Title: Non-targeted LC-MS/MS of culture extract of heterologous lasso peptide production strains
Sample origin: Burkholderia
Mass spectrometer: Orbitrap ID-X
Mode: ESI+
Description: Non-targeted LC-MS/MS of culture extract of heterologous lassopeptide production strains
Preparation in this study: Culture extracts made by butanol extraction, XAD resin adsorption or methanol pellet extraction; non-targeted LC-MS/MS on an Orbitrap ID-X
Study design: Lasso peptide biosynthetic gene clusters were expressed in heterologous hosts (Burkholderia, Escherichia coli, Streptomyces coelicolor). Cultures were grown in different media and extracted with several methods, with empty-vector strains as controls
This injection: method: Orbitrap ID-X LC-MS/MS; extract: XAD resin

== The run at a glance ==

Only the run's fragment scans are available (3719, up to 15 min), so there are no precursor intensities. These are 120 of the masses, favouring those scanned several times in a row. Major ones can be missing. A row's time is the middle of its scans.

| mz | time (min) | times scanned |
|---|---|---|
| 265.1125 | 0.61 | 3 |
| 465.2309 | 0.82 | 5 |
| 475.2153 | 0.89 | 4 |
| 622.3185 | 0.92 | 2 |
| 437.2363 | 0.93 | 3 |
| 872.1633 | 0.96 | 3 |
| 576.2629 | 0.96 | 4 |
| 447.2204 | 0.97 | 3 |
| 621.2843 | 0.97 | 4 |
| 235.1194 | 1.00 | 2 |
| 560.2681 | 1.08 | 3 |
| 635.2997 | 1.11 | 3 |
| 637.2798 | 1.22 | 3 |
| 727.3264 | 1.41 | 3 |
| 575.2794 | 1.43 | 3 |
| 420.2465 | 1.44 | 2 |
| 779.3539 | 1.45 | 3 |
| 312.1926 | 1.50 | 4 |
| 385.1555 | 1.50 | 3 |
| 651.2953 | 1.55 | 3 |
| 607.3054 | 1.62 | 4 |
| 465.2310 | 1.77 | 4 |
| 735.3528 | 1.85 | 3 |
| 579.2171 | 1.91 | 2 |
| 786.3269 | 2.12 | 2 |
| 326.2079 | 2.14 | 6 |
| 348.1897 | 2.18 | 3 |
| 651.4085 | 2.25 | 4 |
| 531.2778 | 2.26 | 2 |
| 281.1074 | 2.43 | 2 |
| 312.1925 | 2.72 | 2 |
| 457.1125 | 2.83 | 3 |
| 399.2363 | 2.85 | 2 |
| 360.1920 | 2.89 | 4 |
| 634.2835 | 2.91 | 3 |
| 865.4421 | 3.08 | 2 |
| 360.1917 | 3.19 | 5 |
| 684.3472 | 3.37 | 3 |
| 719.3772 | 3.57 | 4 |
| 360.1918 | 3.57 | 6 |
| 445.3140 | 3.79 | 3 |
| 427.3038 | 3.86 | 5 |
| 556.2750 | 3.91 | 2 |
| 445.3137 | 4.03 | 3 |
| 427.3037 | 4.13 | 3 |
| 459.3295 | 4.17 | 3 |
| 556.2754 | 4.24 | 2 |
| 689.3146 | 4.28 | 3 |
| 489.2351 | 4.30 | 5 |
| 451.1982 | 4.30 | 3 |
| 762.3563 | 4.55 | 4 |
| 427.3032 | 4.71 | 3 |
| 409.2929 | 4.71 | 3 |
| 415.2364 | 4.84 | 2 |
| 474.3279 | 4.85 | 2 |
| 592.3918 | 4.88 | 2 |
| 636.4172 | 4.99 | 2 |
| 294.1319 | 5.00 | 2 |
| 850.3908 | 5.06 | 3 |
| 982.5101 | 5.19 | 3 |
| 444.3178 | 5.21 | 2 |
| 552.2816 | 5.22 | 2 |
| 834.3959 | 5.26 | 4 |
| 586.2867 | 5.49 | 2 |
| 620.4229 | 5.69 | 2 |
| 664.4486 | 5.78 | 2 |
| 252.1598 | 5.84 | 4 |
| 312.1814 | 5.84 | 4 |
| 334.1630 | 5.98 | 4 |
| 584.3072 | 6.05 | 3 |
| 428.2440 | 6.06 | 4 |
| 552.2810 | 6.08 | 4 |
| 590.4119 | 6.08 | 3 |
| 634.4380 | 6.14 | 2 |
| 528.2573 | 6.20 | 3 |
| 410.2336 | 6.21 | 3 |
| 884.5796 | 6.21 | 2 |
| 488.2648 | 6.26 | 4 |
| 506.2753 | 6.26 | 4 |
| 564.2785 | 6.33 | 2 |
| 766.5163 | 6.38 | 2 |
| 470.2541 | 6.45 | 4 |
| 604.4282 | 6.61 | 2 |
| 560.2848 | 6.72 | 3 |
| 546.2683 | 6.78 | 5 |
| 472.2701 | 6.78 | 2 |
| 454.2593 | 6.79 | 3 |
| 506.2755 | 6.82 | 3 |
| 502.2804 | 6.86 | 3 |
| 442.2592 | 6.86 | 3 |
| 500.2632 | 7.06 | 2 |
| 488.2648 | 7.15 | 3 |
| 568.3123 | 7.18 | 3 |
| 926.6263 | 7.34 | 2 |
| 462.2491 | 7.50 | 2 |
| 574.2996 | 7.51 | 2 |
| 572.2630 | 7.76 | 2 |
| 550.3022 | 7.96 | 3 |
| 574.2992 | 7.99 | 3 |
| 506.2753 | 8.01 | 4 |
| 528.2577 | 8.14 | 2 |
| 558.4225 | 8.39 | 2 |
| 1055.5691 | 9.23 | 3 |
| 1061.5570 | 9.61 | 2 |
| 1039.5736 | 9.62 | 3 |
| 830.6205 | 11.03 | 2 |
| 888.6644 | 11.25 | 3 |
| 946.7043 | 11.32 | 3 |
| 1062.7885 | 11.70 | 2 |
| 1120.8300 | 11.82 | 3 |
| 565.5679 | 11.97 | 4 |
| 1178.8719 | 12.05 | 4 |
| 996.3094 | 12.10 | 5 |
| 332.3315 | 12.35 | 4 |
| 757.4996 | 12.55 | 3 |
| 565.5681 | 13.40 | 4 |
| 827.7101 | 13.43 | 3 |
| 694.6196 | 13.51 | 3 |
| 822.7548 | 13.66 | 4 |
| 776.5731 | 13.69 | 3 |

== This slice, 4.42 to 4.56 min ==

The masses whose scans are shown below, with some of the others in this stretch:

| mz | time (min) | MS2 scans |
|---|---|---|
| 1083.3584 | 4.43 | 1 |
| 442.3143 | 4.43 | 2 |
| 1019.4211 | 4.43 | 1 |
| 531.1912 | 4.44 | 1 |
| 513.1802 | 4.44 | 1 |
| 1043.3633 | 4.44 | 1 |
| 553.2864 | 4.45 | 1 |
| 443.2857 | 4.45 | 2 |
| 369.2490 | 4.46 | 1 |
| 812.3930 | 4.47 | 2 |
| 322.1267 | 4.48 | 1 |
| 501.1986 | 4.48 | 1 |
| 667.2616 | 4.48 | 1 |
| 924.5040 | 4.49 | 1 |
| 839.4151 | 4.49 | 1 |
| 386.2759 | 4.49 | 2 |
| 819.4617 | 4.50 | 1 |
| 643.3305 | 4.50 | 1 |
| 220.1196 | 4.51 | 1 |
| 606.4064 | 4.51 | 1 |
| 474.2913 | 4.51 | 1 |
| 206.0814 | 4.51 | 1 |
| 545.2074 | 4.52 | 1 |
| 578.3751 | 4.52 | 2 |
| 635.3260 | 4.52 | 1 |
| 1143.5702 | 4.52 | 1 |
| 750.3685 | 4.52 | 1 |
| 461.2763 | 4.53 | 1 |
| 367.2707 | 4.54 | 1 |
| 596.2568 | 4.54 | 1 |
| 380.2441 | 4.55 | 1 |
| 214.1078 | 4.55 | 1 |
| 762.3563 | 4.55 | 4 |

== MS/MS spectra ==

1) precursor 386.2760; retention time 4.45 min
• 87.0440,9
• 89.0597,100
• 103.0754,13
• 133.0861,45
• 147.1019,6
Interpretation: Likely formula C17H36O8 ([M+NH4]+, ion C17H40NO8+). Estimated probability 0.96. Class: Organooxygen compounds.
Fragment ions: 147.1019 C7H15O3+; 103.0754 C5H11O2+; 89.0597 C4H9O2+; 87.0440 C4H7O2+

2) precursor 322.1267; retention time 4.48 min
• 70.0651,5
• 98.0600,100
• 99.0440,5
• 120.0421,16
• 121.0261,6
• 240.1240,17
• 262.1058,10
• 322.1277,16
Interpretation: By mass alone: 98.0600 C5H8NO+. Formula candidates: C14H21NNaO6+ 0.10. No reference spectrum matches.

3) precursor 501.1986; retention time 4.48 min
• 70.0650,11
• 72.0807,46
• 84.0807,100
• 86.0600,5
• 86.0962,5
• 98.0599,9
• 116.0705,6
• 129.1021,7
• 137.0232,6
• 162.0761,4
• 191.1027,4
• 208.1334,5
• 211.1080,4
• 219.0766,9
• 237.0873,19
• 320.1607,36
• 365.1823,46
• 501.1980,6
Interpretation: By mass alone: 129.1021 C6H13N2O+, 116.0705 C5H10NO2+, 98.0599 C5H8NO+, 86.0962 C5H12N+, 84.0807 C5H10N+, 72.0807 C4H10N+, 70.0650 C4H8N+. Formula candidates: C24H29N4O8+ 0.16. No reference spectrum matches.

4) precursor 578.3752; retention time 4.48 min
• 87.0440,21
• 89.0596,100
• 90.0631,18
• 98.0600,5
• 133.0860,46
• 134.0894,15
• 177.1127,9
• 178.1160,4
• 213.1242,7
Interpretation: Likely formula C25H52O13 ([M+NH4]+, ion C25H56NO13+). Estimated probability 0.95. Class: Organooxygen compounds.
Fragment ions: 177.1127 C8H17O4+; 89.0596 C4H9O2+; 87.0440 C4H7O2+

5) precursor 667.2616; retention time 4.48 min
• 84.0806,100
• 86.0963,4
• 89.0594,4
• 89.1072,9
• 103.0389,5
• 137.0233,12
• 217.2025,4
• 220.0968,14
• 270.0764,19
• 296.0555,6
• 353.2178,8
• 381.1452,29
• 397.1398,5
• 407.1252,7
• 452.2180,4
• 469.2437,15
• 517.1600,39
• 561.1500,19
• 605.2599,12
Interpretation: By mass alone: 103.0389 C4H7O3+, 89.1072 C4H13N2+, 84.0806 C5H10N+. Formula candidates: C33H39N4O11+ 0.19. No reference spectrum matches.

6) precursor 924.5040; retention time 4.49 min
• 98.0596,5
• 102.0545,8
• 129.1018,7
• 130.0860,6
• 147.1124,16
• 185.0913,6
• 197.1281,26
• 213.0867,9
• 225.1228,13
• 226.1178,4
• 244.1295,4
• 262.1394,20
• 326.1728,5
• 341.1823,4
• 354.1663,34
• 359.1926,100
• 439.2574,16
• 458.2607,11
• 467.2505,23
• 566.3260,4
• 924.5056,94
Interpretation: Best ion formula, uncertain: C42H70N9O14+. This ion alone may not settle the call. Estimated probability 0.55.
Fragment ions: 924.5056 C42H70N9O14+ (precursor); 439.2574 C22H31N8O2+; 326.1728 C16H20N7O+; 262.1394 C10H20N3O5+; 244.1295 C10H18N3O4+; 225.1228 C11H17N2O3+; 213.0867 C9H13N2O4+; 197.1281 C10H17N2O2+; 185.0913 C8H13N2O3+; 147.1124 C6H15N2O2+; 130.0860 C6H12NO2+; 129.1018 C6H13N2O+; 102.0545 C4H8NO2+; 98.0596 C5H8NO+

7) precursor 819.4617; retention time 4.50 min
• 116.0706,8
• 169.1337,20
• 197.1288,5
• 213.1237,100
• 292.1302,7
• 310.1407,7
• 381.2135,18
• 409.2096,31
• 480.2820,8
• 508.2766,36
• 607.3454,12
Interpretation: Best ion formula, uncertain: C39H63N8O11+. Estimated probability 0.51.
Fragment ions: 213.1237 C10H17N2O3+; 197.1288 C10H17N2O2+; 169.1337 C9H17N2O+; 116.0706 C5H10NO2+

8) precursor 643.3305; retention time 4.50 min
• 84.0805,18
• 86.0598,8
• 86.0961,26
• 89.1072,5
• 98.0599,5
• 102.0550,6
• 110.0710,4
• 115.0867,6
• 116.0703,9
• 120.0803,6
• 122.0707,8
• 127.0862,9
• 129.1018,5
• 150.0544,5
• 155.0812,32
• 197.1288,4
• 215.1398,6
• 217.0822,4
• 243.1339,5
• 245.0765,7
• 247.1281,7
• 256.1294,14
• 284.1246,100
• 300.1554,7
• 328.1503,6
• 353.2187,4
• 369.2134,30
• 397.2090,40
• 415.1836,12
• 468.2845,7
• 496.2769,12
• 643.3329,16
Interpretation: Likely formula C28H46N6O11 ([M+H]+, ion C28H47N6O11+). Estimated probability 0.97. Class: Polypeptides.
Fragment ions: 643.3329 C28H47N6O11+ (precursor); 415.1836 C17H27N4O8+; 397.2090 C18H29N4O6+; 328.1503 C14H22N3O6+; 300.1554 C13H22N3O5+; 284.1246 C12H18N3O5+; 256.1294 C11H18N3O4+; 247.1281 C10H19N2O5+; 245.0765 C9H13N2O6+; 243.1339 C11H19N2O4+; 217.0822 C8H13N2O5+; 215.1398 C10H19N2O3+; 197.1288 C10H17N2O2+; 155.0812 C7H11N2O2+; 150.0544 C8H8NO2+; 129.1018 C6H13N2O+; 127.0862 C6H11N2O+; 122.0707 C6H8N3+; 120.0803 C8H10N+; 116.0703 C5H10NO2+; 115.0867 C5H11N2O+; 110.0710 C5H8N3+; 102.0550 C4H8NO2+; 98.0599 C5H8NO+; 89.1072 C4H13N2+; 86.0961 C5H12N+; 86.0598 C4H8NO+; 84.0805 C5H10N+

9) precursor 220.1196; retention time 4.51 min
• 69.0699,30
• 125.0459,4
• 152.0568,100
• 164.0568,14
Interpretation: Composition C10H14N5O+; not identified further. Estimated probability 1.00.
Fragment ions: 164.0568 C6H6N5O+ (C4H8 lost); 152.0568 C5H6N5O+ (C5H8 lost); 125.0459 C4H5N4O+ (C6H9N lost); 69.0699 C5H9+

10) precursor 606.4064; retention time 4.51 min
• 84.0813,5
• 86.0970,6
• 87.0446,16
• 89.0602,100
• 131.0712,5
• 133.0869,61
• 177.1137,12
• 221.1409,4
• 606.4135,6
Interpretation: Likely formula C27H56O13 ([M+NH4]+, ion C27H60NO13+). Estimated probability 0.96. Class: Organooxygen compounds.
Fragment ions: 606.4135 C27H60NO13+ (precursor); 131.0712 C6H11O3+; 89.0602 C4H9O2+; 87.0446 C4H7O2+

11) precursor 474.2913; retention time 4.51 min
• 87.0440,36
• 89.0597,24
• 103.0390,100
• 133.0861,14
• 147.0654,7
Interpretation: Likely formula C20H40O11 ([M+NH4]+, ion C20H44NO11+). Estimated probability 0.96.
Candidates for C20H40O11 [M+NH4]+, with the chance of each: CCOC(=O)COCCOCCOCCOCCOCCOCCOCCOCCO (in silico) (0.19); none of these (0.81)
Fragment ions: 147.0654 C6H11O4+; 103.0390 C4H7O3+; 89.0597 C4H9O2+; 87.0440 C4H7O2+

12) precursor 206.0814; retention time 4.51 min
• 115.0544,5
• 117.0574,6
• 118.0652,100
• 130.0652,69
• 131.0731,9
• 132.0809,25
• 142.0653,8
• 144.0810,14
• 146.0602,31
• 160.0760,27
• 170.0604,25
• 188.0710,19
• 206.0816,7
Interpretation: Putatively Indolelactic acid (C11H11NO3, [M+H]+): O=C(O)C(O)Cc1c[nH]c2ccccc12.
Fragment ions: 206.0816 C11H12NO3+ (precursor); 188.0710 C11H10NO2+ (H2O lost); 170.0604 C11H8NO+ (2 H2O lost); 160.0760 C10H10NO+ (CH2O2 lost); 146.0602 C9H8NO+ (C2H4O2 lost); 144.0810 C10H10N+ (CH2O3 lost); 142.0653 C10H8N+ (CH2O2 + H2O lost); 132.0809 C9H10N+ (C2H2O3 lost); 130.0652 C9H8N+ indolylmethyl (quinolinium); 118.0652 C8H8N+ (C3H4O3 lost); 115.0544 C9H7+ (C2H5NO3 lost)

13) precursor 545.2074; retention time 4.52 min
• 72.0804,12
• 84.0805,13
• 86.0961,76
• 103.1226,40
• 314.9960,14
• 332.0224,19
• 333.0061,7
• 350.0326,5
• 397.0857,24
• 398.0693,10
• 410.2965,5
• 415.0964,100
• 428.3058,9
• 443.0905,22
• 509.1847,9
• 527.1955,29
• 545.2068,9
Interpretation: Neutral losses: H2O to 527.1955. By mass alone: 103.1226 C5H15N2+, 86.0961 C5H12N+, 84.0805 C5H10N+, 72.0804 C4H10N+. Formula candidates: C20H34N4NaO12+ 0.30; C26H33N4O7S+ 0.25. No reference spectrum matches.

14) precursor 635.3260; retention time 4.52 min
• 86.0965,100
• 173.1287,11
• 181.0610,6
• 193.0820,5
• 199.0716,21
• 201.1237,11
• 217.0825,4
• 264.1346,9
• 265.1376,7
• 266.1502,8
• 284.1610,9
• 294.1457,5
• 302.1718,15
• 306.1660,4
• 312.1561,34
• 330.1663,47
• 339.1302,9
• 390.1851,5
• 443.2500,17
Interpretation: Best ion formula, uncertain: C26H47N6O12+. Estimated probability 0.57.
Fragment ions: 330.1663 C14H24N3O6+; 312.1561 C14H22N3O5+; 306.1660 C12H24N3O6+; 302.1718 C13H24N3O5+; 294.1457 C14H20N3O4+; 284.1610 C13H22N3O4+; 266.1502 C13H20N3O3+; 264.1346 C13H18N3O3+; 201.1237 C9H17N2O3+; 199.0716 C8H11N2O4+; 193.0820 C6H13N2O5+; 181.0610 C8H9N2O3+; 173.1287 C8H17N2O2+; 86.0965 C5H12N+

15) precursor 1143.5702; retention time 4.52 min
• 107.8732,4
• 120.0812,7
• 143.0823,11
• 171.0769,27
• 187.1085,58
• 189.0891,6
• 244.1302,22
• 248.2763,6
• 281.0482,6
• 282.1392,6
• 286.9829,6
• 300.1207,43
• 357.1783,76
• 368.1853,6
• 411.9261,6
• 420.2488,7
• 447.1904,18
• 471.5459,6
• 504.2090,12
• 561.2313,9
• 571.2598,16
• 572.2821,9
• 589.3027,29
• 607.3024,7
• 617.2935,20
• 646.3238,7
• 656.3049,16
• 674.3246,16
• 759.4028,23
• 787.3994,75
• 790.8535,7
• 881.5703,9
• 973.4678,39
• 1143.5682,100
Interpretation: By mass alone: 171.0769 C7H11N2O3+, 120.0812 C8H10N+. Formula: undetermined. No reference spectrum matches.

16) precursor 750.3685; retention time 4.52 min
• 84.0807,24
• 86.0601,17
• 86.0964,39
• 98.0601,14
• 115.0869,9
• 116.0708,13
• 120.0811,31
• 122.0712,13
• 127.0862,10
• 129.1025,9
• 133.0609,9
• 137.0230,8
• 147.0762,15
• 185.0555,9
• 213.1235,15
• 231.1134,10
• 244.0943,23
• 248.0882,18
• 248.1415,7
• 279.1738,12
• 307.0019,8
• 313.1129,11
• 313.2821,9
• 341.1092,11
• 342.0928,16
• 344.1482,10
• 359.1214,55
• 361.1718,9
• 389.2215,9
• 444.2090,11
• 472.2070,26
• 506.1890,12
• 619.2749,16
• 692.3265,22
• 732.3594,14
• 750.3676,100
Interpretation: By mass alone: 147.0762 C5H11N2O3+, 129.1025 C6H13N2O+, 122.0712 C6H8N3+, 120.0811 C8H10N+, 116.0708 C5H10NO2+, 115.0869 C5H11N2O+, 98.0601 C5H8NO+, 86.0964 C5H12N+, 86.0601 C4H8NO+, 84.0807 C5H10N+. Formula: undetermined. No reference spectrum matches.

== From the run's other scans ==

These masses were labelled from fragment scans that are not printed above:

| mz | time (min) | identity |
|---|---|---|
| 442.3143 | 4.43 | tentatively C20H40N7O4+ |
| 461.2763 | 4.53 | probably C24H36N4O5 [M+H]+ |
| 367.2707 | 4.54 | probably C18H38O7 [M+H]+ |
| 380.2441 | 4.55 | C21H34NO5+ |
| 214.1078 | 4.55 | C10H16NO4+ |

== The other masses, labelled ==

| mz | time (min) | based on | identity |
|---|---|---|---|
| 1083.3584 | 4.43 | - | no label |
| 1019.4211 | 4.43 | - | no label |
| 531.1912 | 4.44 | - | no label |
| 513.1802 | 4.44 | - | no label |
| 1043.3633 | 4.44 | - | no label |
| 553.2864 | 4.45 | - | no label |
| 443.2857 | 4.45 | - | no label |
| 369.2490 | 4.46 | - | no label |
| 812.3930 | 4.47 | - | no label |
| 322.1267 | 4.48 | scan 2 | no label |
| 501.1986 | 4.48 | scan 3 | no label |
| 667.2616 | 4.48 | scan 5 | no label |
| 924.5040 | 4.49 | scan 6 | tentatively C42H70N9O14+ |
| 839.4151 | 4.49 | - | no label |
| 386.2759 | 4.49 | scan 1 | probably C17H36O8 [M+NH4]+, in a PEG-type series, so probably a contaminant |
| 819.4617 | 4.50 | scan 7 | tentatively C39H63N8O11+ |
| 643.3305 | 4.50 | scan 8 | probably C28H46N6O11 [M+H]+ |
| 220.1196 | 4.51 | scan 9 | C10H14N5O+ |
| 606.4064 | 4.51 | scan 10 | probably C27H56O13 [M+NH4]+ |
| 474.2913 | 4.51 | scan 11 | probably C20H40O11 [M+NH4]+ |
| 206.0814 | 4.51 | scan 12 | putatively Indolelactic acid, C11H11NO3 [M+H]+ |
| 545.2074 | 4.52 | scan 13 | no label |
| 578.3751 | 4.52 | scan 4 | probably C25H52O13 [M+NH4]+ |
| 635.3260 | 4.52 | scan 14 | tentatively C26H47N6O12+ |
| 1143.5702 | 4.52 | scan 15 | no label |
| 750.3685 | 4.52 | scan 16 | no label |
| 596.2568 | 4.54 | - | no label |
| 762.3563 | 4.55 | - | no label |